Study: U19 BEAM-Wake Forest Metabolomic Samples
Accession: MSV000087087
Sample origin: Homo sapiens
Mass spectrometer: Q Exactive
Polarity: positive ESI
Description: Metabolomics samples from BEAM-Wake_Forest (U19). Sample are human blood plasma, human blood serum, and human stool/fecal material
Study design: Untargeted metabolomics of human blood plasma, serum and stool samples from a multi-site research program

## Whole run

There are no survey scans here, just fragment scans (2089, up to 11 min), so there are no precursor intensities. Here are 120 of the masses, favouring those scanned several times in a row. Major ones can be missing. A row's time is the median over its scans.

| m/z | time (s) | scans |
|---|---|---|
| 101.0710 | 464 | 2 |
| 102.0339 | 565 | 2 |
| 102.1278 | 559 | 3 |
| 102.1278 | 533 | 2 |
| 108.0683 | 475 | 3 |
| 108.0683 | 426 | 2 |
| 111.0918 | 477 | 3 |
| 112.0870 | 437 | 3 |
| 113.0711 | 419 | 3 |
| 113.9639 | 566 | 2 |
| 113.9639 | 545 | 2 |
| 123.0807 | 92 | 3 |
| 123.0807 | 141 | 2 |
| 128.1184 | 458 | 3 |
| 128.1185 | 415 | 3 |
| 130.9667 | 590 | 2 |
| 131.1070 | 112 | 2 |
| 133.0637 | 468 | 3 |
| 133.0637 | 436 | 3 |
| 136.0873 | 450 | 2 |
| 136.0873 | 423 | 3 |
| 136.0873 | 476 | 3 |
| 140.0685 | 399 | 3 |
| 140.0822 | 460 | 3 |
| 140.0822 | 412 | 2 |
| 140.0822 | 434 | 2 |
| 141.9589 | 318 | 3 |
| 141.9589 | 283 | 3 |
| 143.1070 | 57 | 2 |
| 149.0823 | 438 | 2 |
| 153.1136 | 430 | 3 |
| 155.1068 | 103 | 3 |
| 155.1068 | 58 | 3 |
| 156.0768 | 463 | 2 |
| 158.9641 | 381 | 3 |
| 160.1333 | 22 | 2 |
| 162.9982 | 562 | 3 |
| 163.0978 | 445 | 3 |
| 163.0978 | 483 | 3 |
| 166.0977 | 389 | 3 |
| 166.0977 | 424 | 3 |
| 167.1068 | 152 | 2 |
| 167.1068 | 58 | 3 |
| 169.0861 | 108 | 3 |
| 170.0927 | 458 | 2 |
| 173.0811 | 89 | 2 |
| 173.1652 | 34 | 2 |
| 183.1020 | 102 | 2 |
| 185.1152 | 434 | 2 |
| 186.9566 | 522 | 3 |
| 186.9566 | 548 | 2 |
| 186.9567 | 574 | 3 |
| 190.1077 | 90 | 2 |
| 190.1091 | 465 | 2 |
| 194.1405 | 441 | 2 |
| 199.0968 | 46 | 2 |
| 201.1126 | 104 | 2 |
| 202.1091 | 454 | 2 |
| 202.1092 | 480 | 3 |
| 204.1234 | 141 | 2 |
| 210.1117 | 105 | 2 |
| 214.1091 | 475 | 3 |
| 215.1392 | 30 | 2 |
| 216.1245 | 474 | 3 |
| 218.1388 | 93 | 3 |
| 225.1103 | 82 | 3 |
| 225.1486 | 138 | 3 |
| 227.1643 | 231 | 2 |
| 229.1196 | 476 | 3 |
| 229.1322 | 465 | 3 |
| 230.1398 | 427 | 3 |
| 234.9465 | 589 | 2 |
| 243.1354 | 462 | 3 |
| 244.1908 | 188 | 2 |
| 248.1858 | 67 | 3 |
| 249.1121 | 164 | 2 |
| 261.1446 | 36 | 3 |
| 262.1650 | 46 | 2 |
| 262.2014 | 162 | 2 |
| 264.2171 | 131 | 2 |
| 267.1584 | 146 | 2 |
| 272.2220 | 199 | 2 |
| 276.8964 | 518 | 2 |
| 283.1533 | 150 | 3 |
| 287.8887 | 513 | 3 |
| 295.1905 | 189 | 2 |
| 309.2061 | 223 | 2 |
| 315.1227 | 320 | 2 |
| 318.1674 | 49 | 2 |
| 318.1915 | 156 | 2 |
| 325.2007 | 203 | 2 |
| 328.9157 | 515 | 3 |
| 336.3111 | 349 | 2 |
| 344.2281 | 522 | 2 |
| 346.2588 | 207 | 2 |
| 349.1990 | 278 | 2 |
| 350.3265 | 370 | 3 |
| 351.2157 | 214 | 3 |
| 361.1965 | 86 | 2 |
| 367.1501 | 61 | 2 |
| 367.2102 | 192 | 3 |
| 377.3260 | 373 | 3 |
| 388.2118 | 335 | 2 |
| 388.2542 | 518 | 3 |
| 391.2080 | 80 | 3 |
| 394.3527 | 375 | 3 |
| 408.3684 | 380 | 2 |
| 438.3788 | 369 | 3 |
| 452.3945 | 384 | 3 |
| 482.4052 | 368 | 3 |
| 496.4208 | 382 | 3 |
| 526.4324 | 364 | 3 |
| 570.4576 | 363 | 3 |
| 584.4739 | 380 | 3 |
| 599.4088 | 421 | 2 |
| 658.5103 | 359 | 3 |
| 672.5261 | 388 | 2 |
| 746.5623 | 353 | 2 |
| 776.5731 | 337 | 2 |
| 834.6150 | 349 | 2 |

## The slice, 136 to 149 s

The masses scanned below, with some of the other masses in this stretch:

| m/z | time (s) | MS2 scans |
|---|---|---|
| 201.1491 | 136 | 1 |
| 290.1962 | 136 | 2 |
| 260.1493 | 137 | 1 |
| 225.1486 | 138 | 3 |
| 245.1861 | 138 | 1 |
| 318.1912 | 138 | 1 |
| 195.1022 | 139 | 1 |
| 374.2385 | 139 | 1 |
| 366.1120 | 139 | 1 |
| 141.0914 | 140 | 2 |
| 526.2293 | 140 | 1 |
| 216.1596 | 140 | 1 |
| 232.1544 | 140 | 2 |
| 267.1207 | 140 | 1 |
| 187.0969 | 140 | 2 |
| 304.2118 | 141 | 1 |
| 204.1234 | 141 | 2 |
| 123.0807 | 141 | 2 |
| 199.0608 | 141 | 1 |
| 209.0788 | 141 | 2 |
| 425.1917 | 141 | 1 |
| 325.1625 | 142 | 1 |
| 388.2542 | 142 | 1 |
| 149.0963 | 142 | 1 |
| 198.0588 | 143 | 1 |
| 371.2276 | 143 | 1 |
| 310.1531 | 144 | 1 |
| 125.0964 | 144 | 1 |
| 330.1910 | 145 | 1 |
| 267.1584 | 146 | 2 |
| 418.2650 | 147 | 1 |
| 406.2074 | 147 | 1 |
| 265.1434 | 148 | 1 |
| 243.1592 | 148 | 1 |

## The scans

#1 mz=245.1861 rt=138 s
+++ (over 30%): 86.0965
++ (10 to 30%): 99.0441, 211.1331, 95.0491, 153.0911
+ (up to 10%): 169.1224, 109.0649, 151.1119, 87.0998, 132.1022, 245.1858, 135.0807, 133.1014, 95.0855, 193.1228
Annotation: Ion C12H25N2O3+, likely [M+H]+ of C12H24N2O3; structure open. Confidence 1.00. Class: Carboxylic acids and derivatives.
Possible structures for C12H24N2O3 [M+H]+ (probability): H-Leu-Ile-OH, CCC(C)C(NC(=O)C(N)CC(C)C)C(=O)O: 6%; Leucylleucine, CC(C)CC(N)C(=O)NC(CC(C)C)C(=O)O: 5%; other: 89%
Peak assignments: 86.0965: C5H12N+; 95.0491: C6H7O+; 99.0441: C5H7O2+; 109.0649: C7H9O+; 132.1022: C6H14NO2+; 151.1119: C10H15O+; 153.0911: C9H13O2+; 169.1224: C10H17O2+; 245.1858: precursor

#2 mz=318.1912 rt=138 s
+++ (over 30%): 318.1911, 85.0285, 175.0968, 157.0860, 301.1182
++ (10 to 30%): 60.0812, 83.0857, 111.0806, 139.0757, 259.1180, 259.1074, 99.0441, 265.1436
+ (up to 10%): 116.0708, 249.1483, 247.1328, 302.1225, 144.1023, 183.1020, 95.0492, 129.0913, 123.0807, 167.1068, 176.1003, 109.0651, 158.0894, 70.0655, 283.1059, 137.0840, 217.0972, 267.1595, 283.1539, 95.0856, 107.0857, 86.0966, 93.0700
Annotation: CAR 8:1;O2, C15H27NO6, [M+H]+; acylcarnitine by its class-specific fragments. Only the carbons, unsaturation and extra oxygens of the chain are known.
Peak assignments: 60.0812: C3H10N+; 70.0655: C4H8N+; 83.0857: C6H11+; 85.0285: C4H5O2+; 86.0966: C5H12N+; 93.0700: C7H9+; 95.0492: C6H7O+; 95.0856: C7H11+; 99.0441: C5H7O2+; 107.0857: C8H11+; 109.0651: C7H9O+; 111.0806: C7H11O+; 116.0708: C5H10NO2+; 123.0807: C8H11O+; 129.0913: C7H13O2+; 139.0757: C8H11O2+; 144.1023: C7H14NO2+; 157.0860: C8H13O3+; 167.1068: C10H15O2+; 175.0968: C8H15O4+; 183.1020: C10H15O3+; 247.1328: C15H19O3+; 259.1180: C12H19O6+; 265.1436: C15H21O4+; 283.1539: C15H23O5+; 318.1911: precursor

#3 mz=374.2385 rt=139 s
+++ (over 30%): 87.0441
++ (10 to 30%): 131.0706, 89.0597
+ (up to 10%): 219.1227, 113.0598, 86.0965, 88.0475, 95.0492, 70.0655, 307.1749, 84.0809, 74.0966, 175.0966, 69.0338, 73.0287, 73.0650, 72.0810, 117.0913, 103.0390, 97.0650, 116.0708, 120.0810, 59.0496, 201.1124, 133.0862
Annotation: Best ion formula, uncertain: C15H36NO9+. Confidence 0.66.
Possible structures for C15H32O9 [M+NH4]+ (probability): COC(O)COCCOCCOCCOCCOCCOCCO: 41%; other: 59%
Peak assignments: 87.0441: C4H7O2+; 89.0597: C4H9O2+; 95.0492: C6H7O+; 113.0598: C6H9O2+; 131.0706: C6H11O3+

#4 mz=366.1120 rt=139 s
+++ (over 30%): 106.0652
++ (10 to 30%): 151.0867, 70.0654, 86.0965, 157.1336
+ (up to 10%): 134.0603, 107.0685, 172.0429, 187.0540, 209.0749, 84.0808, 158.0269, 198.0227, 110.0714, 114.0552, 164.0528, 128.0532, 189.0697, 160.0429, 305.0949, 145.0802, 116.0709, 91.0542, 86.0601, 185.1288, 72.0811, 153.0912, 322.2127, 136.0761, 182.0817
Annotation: Ion C16H20N3O5S+, likely [M+H]+ of C16H19N3O5S; structure open. Confidence 0.91.
Possible structures for C16H19N3O5S [M+H]+ (probability): CC1=C(C(=O)O)NC(C(NC(=O)C(N)c2ccccc2)C(=O)O)SC1: 24%; CC1CSC2C(NC(=O)C(N)c3ccccc3)C(=O)N2C1(O)C(=O)O: 4%; other: 72%
Peak assignments: 70.0654: C4H8N+; 84.0808: C5H10N+; 86.0965: C5H12N+; 106.0652: C7H8N+; 134.0603: C8H8NO+; 151.0867: C8H11N2O+; 158.0269: C6H8NO2S+; 172.0429: C7H10NO2S+; 198.0227: C8H8NO3S+; 209.0749: C10H13N2OS+

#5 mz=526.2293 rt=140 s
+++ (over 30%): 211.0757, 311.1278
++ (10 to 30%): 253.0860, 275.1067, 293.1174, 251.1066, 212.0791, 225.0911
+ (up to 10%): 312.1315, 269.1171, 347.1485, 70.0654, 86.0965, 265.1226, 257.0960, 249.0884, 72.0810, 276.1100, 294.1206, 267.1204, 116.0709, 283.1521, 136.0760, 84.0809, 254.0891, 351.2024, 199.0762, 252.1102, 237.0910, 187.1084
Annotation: Ion C25H36NO11+, likely [M+NH4]+ of C25H32O11; structure open. Confidence 0.89.
Peak assignments: 211.0757: C14H11O2+; 225.0911: C15H13O2+; 251.1066: C17H15O2+; 253.0860: C16H13O3+; 257.0960: C19H13O+; 265.1226: C18H17O2+; 269.1171: C17H17O3+; 275.1067: C19H15O2+; 347.1485: C19H23O6+

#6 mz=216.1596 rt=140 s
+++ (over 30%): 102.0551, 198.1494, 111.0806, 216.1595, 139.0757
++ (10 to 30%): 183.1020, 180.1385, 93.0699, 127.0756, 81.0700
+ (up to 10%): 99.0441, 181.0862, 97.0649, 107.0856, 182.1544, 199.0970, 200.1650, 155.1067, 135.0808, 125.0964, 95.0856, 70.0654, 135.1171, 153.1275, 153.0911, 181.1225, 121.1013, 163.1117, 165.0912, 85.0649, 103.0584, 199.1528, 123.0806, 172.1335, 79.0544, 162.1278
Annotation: Ion C11H22NO3+, likely [M+H]+ of C11H21NO3; structure open. Confidence 0.74.
Peak assignments: 70.0654: C4H8N+; 79.0544: C6H7+; 81.0700: C6H9+; 85.0649: C5H9O+; 93.0699: C7H9+; 95.0856: C7H11+; 97.0649: C6H9O+; 99.0441: C5H7O2+; 102.0551: C4H8NO2+; 107.0856: C8H11+; 111.0806: C7H11O+; 121.1013: C9H13+; 123.0806: C8H11O+; 125.0964: C8H13O+; 127.0756: C7H11O2+; 135.0808: C9H11O+; 135.1171: C10H15+; 139.0757: C8H11O2+; 153.0911: C9H13O2+; 153.1275: C10H17O+; 155.1067: C9H15O2+; 162.1278: C11H16N+; 163.1117: C11H15O+; 172.1335: C9H18NO2+; 180.1385: C11H18NO+; 181.1225: C11H17O2+; 198.1494: C11H20NO2+; 216.1595: precursor

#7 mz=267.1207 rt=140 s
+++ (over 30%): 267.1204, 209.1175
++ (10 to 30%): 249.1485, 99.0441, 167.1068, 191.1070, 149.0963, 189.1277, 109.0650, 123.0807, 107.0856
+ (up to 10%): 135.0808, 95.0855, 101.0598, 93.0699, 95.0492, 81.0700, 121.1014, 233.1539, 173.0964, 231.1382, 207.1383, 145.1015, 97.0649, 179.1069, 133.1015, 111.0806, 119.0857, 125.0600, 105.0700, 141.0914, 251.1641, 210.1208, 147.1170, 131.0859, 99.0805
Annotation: Ion C12H20NaO5+, likely [M+Na]+ of C12H20O5; structure open. Confidence 0.86.
Peak assignments: 81.0700: C6H9+; 93.0699: C7H9+; 95.0492: C6H7O+; 95.0855: C7H11+; 97.0649: C6H9O+; 99.0441: C5H7O2+; 99.0805: C6H11O+; 101.0598: C5H9O2+; 105.0700: C8H9+; 107.0856: C8H11+; 109.0650: C7H9O+; 111.0806: C7H11O+; 119.0857: C9H11+; 121.1014: C9H13+; 123.0807: C8H11O+; 125.0600: C7H9O2+; 131.0859: C10H11+; 133.1015: C10H13+; 135.0808: C9H11O+; 141.0914: C8H13O2+; 145.1015: C11H13+; 147.1170: C11H15+; 149.0963: C10H13O+; 167.1068: C10H15O2+; 173.0964: C12H13O+; 179.1069: C11H15O2+; 191.1070: C12H15O2+; 209.1175: C12H17O3+; 267.1204: precursor

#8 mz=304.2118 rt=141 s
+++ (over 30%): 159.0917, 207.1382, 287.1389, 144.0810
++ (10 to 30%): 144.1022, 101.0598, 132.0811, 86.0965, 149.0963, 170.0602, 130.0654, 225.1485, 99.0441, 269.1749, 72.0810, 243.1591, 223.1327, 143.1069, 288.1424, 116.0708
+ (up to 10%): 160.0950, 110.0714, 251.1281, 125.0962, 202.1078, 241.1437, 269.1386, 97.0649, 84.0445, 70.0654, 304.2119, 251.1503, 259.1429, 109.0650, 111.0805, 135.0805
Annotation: Ion formula C15H30NO5+; adduct and structure open. This scan alone may not settle the call. Confidence 0.96.
Peak assignments: 97.0649: C6H9O+; 99.0441: C5H7O2+; 101.0598: C5H9O2+; 109.0650: C7H9O+; 111.0805: C7H11O+; 125.0962: C8H13O+; 135.0805: C9H11O+; 143.1069: C8H15O2+; 149.0963: C10H13O+; 202.1078: C9H16NO4+; 207.1382: C13H19O2+; 223.1327: C13H19O3+; 225.1485: C13H21O3+; 241.1437: C13H21O4+; 243.1591: C13H23O4+; 269.1749: C15H25O4+; 304.2119: precursor

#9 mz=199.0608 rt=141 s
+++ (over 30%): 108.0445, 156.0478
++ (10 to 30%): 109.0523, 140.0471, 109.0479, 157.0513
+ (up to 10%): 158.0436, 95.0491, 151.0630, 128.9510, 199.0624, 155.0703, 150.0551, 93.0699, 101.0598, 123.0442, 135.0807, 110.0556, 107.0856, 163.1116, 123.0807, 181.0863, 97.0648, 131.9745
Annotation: Best ion formula, uncertain: C9H11O5+. This scan alone may not settle the call. Some main peaks are unassigned, so the spectrum may be mixed.

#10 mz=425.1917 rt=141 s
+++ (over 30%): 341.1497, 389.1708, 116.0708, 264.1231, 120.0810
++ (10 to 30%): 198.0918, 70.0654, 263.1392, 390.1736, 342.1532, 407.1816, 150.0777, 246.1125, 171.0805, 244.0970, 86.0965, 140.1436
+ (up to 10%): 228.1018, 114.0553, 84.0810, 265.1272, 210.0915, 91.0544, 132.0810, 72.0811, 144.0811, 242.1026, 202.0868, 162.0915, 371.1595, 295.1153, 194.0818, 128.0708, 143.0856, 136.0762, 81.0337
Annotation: Ion C20H29N2O8+, likely [M+H]+ of C20H28N2O8; structure open. Confidence 0.94. Class: Carboxylic acids and derivatives.
Possible structures for C20H28N2O8 [M+H]+ (probability): O=C(CNC(Cc1ccccc1)C(=O)N1CCCC1C(=O)O)C(O)C(O)C(O)CO (in silico): 13%; O=C(O)C1CCCN1C(=O)C(Cc1ccccc1)NCC1(O)OC(CO)C(O)C1O (in silico): 4%; other: 83%
Peak assignments: 70.0654: C4H8N+; 72.0811: C4H10N+; 84.0810: C5H10N+; 86.0965: C5H12N+; 91.0544: C7H7+; 114.0553: C5H8NO2+; 116.0708: C5H10NO2+; 120.0810: C8H10N+; 128.0708: C6H10NO2+; 132.0810: C9H10N+; 136.0762: C8H10NO+; 140.1436: C9H18N+; 143.0856: C11H11+; 144.0811: C10H10N+; 162.0915: C10H12NO+; 171.0805: C12H11O+; 194.0818: C10H12NO3+; 198.0918: C13H12NO+; 202.0868: C12H12NO2+; 210.0915: C14H12NO+; 228.1018: C14H14NO2+; 242.1026: C11H16NO5+; 244.0970: C14H14NO3+; 246.1125: C14H16NO3+; 263.1392: C14H19N2O3+; 264.1231: C14H18NO4+; 341.1497: C19H21N2O4+; 371.1595: C20H23N2O5+; 389.1708: C20H25N2O6+; 407.1816: C20H27N2O7+

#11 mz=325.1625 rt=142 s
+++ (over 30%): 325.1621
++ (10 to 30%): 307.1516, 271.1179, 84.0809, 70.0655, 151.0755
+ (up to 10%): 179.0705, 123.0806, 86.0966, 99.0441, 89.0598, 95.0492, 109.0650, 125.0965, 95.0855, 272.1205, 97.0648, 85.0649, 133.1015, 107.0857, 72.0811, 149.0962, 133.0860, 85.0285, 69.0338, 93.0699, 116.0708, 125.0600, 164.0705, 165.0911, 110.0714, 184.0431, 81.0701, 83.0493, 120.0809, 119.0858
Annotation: Neutral losses: H2O to 307.1516. Fragments with one fitting formula: 149.0962 C10H13O+, 133.1015 C10H13+, 133.0860 C6H13O3+, 125.0965 C8H13O+, 125.0600 C7H9O2+, 123.0806 C8H11O+, 120.0809 C8H10N+, 119.0858 C9H11+, 116.0708 C5H10NO2+, 110.0714 C5H8N3+, 109.0650 C7H9O+, 107.0857 C8H11+, 99.0441 C5H7O2+, 97.0648 C6H9O+, 95.0855 C7H11+, 95.0492 C6H7O+, 93.0699 C7H9+, 89.0598 C4H9O2+, 86.0966 C5H12N+, 85.0649 C5H9O+, 85.0285 C4H5O2+, 84.0809 C5H10N+, 83.0493 C5H7O+, 81.0701 C6H9+, 72.0811 C4H10N+, 70.0655 C4H8N+, 69.0338 C4H5O+.

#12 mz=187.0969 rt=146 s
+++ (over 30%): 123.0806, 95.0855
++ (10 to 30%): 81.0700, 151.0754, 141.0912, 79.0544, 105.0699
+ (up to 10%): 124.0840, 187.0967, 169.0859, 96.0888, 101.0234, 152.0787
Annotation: Ion formula C9H15O4+; adduct and structure open. Confidence 1.00.
Peak assignments: 79.0544: C6H7+; 81.0700: C6H9+; 95.0855: C7H11+; 105.0699: C8H9+; 123.0806: C8H11O+; 141.0912: C8H13O2+; 151.0754: C9H11O2+; 169.0859: C9H13O3+; 187.0967: precursor

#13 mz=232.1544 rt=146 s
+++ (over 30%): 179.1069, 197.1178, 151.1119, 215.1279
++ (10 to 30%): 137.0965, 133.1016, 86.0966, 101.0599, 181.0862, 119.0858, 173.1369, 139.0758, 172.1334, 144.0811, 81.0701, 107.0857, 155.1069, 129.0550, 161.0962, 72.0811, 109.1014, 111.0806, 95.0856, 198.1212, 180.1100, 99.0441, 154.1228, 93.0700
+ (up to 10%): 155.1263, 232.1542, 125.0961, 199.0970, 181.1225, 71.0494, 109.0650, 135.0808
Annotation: Ion formula C11H22NO4+; adduct and structure open. Confidence 1.00.
Peak assignments: 71.0494: C4H7O+; 81.0701: C6H9+; 93.0700: C7H9+; 95.0856: C7H11+; 99.0441: C5H7O2+; 101.0599: C5H9O2+; 107.0857: C8H11+; 109.0650: C7H9O+; 109.1014: C8H13+; 111.0806: C7H11O+; 119.0858: C9H11+; 125.0961: C8H13O+; 129.0550: C6H9O3+; 133.1016: C10H13+; 135.0808: C9H11O+; 137.0965: C9H13O+; 139.0758: C8H11O2+; 151.1119: C10H15O+; 154.1228: C9H16NO+; 155.1069: C9H15O2+; 161.0962: C11H13O+; 172.1334: C9H18NO2+; 179.1069: C11H15O2+; 197.1178: C11H17O3+; 215.1279: C11H19O4+; 232.1542: precursor

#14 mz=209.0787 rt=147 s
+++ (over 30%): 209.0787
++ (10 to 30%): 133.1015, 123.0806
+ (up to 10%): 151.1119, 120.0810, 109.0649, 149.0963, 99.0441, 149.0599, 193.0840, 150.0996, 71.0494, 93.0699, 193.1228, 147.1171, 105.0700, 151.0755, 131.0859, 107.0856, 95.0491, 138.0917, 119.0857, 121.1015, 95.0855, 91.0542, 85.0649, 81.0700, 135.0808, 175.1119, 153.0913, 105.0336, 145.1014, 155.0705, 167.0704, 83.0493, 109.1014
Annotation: Fragments with one fitting formula: 155.0705 C8H11O3+, 153.0913 C9H13O2+, 123.0806 C8H11O+, 109.1014 C8H13+, 109.0649 C7H9O+, 107.0856 C8H11+, 99.0441 C5H7O2+, 95.0855 C7H11+, 95.0491 C6H7O+, 93.0699 C7H9+, 85.0649 C5H9O+, 83.0493 C5H7O+, 81.0700 C6H9+, 71.0494 C4H7O+.

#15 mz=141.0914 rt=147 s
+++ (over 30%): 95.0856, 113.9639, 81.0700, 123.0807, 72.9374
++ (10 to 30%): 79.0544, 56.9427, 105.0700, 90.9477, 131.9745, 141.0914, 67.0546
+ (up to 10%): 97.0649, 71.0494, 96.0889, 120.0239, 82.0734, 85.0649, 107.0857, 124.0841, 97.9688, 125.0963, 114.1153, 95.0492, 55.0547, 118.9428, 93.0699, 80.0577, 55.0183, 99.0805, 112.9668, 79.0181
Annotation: Ion formula C8H13O2+; adduct and structure open. Confidence 1.00.
Peak assignments: 67.0546: C5H7+; 71.0494: C4H7O+; 79.0544: C6H7+; 81.0700: C6H9+; 85.0649: C5H9O+; 95.0856: C7H11+; 97.0649: C6H9O+; 105.0700: C8H9+; 123.0807: C8H11O+; 141.0914: precursor

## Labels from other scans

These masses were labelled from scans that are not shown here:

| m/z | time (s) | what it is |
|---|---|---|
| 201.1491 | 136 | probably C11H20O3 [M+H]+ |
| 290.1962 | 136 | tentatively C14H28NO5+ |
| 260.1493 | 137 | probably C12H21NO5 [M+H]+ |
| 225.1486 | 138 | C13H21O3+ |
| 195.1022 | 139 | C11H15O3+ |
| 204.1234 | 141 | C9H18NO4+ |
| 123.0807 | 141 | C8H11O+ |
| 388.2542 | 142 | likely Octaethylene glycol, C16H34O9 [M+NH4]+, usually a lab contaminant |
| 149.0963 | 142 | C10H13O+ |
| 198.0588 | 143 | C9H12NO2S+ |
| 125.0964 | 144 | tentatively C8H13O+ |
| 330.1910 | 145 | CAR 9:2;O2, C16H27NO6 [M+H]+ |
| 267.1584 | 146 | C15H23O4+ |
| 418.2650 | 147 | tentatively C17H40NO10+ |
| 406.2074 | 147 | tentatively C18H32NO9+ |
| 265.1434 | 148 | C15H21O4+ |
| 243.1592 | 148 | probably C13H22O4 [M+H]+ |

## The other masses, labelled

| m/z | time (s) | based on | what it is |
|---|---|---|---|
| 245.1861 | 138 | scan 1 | probably C12H24N2O3 [M+H]+ |
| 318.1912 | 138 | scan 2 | CAR 8:1;O2, C15H27NO6 [M+H]+ |
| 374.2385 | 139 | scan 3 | tentatively C15H36NO9+ |
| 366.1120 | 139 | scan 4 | probably C16H19N3O5S [M+H]+ |
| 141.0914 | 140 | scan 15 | C8H13O2+ |
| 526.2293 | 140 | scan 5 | probably C25H32O11 [M+NH4]+ |
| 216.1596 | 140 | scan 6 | probably C11H21NO3 [M+H]+ |
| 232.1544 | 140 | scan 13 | C11H22NO4+ |
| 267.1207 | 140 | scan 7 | probably C12H20O5 [M+Na]+ |
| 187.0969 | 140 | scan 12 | C9H15O4+ |
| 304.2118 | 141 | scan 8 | probably C15H30NO5+ |
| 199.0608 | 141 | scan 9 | tentatively C9H11O5+ (the spectrum may be mixed) |
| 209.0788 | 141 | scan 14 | unknown |
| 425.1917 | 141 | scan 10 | probably C20H28N2O8 [M+H]+ |
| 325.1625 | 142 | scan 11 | unknown |
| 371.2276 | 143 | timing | probably [M+H]+ of the molecule that gives 388.2542 (likely Octaethylene glycol), usually a lab contaminant |
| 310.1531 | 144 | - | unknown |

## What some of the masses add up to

- At 142 s, 2 masses probably come from one molecule, likely Octaethylene glycol (C16H34O9), usually a lab contaminant: 388.2542 [M+NH4]+ and 371.2276 [M+H]+.